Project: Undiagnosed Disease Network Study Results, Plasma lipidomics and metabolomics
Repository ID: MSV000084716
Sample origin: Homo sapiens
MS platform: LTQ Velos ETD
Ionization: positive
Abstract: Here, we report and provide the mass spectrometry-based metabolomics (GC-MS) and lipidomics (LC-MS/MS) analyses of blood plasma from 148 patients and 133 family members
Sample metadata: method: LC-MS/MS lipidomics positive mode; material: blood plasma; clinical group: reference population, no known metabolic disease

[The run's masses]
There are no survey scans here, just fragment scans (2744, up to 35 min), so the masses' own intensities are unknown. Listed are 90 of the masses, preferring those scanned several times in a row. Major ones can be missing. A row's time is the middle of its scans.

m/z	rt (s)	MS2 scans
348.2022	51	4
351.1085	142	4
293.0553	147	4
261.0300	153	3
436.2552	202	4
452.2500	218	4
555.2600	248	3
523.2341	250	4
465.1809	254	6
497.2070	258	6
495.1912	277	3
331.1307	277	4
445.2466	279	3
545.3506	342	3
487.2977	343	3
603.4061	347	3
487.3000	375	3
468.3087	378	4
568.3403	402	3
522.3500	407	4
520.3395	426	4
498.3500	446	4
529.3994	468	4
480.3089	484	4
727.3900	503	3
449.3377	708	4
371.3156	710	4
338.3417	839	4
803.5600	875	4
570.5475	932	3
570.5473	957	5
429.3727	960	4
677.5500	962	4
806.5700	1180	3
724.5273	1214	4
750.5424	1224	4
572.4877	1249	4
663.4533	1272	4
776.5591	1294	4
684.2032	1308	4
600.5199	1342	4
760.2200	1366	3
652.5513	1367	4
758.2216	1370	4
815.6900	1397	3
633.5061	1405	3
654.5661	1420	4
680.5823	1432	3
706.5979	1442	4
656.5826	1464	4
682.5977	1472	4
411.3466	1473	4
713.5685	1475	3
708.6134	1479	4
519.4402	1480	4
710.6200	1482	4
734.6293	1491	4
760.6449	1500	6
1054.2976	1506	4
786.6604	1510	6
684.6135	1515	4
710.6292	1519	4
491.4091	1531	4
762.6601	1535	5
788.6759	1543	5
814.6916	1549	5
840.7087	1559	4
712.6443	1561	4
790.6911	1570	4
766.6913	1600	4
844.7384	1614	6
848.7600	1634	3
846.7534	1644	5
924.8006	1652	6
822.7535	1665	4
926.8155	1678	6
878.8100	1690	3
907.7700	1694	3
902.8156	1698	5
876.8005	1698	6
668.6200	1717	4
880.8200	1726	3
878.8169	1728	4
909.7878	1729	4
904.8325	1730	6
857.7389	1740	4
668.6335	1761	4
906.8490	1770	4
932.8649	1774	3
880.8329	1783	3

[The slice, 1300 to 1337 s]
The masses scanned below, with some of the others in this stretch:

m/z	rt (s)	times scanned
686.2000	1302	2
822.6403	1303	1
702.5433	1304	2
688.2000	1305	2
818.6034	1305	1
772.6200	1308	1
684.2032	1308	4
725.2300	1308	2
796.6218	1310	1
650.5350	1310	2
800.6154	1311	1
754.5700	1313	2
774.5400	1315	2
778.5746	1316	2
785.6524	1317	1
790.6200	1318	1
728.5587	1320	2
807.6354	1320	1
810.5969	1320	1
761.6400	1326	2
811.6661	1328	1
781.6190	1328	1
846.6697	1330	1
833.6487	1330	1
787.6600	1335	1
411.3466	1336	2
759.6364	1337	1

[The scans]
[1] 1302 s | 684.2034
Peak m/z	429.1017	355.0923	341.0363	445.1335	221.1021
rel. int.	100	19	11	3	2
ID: Reads as siloxane background ion. This scan alone may not settle the call. Confidence 0.93.

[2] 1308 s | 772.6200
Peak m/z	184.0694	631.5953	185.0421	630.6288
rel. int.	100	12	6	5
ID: Best ion formula, uncertain: C44H87NO7P+.

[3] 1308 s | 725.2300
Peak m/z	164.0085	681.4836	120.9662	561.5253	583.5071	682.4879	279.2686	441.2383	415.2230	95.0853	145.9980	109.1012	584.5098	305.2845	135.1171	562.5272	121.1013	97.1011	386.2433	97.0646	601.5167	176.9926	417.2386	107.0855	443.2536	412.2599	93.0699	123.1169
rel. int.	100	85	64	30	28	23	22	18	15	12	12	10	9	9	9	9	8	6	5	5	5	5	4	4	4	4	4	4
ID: Fragments with one fitting formula: 135.1171 C10H15+, 121.1013 C9H13+, 109.1012 C8H13+, 97.1011 C7H13+, 95.0853 C7H11+. No formula scored well. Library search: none.

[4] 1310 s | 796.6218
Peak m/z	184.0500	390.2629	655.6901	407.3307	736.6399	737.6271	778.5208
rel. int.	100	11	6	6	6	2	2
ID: Tentatively the lipid PC 38:2 (C46H88NO8P, [M+H-H2O]+). This scan alone may not settle the call. Confidence 0.67.
Annotated peaks:
390.2629: C23H36NO4+

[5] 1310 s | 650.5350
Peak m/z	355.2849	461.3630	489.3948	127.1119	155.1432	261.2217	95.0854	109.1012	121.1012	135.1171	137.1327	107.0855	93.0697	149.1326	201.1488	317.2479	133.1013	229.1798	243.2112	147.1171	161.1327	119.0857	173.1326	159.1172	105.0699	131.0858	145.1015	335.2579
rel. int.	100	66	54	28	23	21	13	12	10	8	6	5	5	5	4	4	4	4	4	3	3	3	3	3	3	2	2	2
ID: Lipid: TG 36:3 (C39H68O6, [M+NH4]+).
Annotated peaks:
489.3948: C31H53O4+
461.3630: C29H49O4+
355.2849: C21H39O4+
317.2479: C21H33O2+
261.2217: C18H29O+
229.1798: C13H25O3+
201.1488: C11H21O3+
155.1432: C10H19O+
149.1326: C11H17+
137.1327: C10H17+
135.1171: C10H15+
133.1013: C10H13+
127.1119: C8H15O+
121.1012: C9H13+
109.1012: C8H13+
107.0855: C8H11+
95.0854: C7H11+
93.0697: C7H9+

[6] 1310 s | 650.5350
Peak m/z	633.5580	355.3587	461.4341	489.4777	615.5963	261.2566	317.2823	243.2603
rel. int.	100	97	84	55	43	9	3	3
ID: Ion formula C39H72NO6+; adduct and structure open. This scan alone may not settle the call.

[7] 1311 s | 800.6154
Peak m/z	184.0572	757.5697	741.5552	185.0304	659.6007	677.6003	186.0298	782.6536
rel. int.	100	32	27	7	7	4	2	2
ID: Best ion formula, uncertain: C45H87NO8P+. This scan alone may not settle the call.

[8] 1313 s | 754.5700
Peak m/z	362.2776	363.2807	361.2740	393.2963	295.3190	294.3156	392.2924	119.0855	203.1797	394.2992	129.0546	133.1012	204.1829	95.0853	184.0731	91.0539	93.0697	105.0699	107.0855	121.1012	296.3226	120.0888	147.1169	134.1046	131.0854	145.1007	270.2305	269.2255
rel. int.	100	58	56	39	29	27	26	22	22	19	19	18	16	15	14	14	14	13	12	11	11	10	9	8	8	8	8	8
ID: Fragments with one fitting formula: 147.1169 C11H15+, 145.1007 C11H13+, 133.1012 C10H13+, 131.0854 C10H11+, 129.0546 C6H9O3+, 121.1012 C9H13+, 119.0855 C9H11+, 107.0855 C8H11+, 105.0699 C8H9+, 95.0853 C7H11+, 93.0697 C7H9+, 91.0539 C7H7+. No formula scored well. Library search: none.

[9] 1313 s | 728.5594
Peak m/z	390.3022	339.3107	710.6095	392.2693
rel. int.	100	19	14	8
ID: Tentatively the lipid PE 36:1 (C41H80NO8P, [M+H-H2O]+). This scan alone may not settle the call. Confidence 0.67.
Annotated peaks:
390.3022: C24H40NO3+

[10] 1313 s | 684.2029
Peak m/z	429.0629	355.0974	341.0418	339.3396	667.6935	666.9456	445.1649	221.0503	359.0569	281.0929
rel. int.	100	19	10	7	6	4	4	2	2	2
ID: Reads as siloxane background ion. This scan alone may not settle the call. Confidence 0.93.

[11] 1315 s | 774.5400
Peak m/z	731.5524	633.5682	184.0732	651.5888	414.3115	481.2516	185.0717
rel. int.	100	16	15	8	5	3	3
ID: Best ion formula, uncertain: C43H78NNaO7P+. This scan alone may not settle the call. Some main peaks are unassigned, so the spectrum may be mixed.

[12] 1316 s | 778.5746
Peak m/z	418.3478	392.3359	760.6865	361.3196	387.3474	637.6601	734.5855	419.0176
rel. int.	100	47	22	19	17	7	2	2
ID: Ion formula C45H81NO7P+; adduct and structure open. This scan alone may not settle the call. Confidence 0.96.
Annotated peaks:
418.3478: C30H44N+
387.3474: C23H47O4+

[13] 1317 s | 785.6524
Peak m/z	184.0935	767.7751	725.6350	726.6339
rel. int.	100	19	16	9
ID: Best ion formula, uncertain: C45H90N2O6P+.

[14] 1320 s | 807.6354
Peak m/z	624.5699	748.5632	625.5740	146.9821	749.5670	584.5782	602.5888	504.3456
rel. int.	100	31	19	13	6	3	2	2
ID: Tentatively the lipid SM 40:2;O2 (C45H89N2O6P, [M+Na]+). Confidence 0.50.
Annotated peaks:
748.5632: C42H80NNaO6P+
146.9821: C2H5NaO4P+

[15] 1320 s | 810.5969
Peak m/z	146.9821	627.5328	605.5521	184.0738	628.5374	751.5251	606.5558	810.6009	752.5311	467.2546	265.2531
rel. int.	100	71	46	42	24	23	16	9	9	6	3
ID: Ion formula C44H86NNaO8P+; adduct and structure open. This scan alone may not settle the call. Confidence 0.92.
Annotated peaks:
810.6009: C44H86NNaO8P+ precursor
751.5251: C41H77NaO8P+
605.5521: C39H73O4+
467.2546: C23H41NaO6P+
146.9821: C2H5NaO4P+

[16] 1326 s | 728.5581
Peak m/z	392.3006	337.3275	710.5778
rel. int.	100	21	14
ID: Best ion formula, uncertain: C41H79NO7P+. This scan alone may not settle the call.

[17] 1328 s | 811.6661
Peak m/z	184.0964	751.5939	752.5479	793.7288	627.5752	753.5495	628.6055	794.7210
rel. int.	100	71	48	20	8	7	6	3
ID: Best ion formula, uncertain: C47H92N2O6P+. This scan alone may not settle the call.

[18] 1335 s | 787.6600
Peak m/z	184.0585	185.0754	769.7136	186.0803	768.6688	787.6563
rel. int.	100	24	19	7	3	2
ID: Best ion formula, uncertain: C45H90N2O6P+. The selected precursor is its M+2 isotope peak.

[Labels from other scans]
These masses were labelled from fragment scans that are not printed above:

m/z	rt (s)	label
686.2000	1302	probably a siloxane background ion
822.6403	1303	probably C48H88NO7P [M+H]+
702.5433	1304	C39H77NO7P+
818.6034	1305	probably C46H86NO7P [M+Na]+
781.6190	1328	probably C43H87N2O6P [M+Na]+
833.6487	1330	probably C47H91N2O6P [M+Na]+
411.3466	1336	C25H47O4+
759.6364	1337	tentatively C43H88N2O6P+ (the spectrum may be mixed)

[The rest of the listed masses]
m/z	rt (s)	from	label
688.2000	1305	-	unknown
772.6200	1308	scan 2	tentatively C44H87NO7P+
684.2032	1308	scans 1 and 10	probably a siloxane background ion
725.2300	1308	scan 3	unknown
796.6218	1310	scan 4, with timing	tentatively PC 38:2, C46H88NO8P [M+H-H2O]+, though it may just be [M+H]+ of the molecule that gives 818.6034 (C46H86NO7P)
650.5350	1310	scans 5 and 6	TG 36:3, C39H68O6 [M+NH4]+
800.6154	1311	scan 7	tentatively C45H87NO8P+
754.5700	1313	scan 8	unknown
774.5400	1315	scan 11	tentatively C43H78NNaO7P+ (the spectrum may be mixed)
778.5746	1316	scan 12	probably C45H81NO7P+
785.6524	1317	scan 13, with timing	probably [M+H]+ of the molecule that gives 807.6354 (tentatively SM 40:2;O2)
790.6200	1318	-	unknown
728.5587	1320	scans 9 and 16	tentatively PE 36:1, C41H80NO8P [M+H-H2O]+
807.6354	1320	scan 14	tentatively SM 40:2;O2, C45H89N2O6P [M+Na]+
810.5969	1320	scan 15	probably C44H86NNaO8P+
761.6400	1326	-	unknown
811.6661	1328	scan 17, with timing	probably [M+H]+ of the molecule that gives 833.6487 (C47H91N2O6P)
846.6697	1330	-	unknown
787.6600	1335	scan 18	perhaps an isotope peak of C45H90N2O6P+

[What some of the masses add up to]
- At 1320 s, 2 masses probably come from one molecule, tentatively SM 40:2;O2 (C45H89N2O6P): 807.6354 [M+Na]+ and 785.6524 [M+H]+.
- At 1330 s, 2 masses probably come from one molecule, C47H91N2O6P: 833.6487 [M+Na]+ and 811.6661 [M+H]+.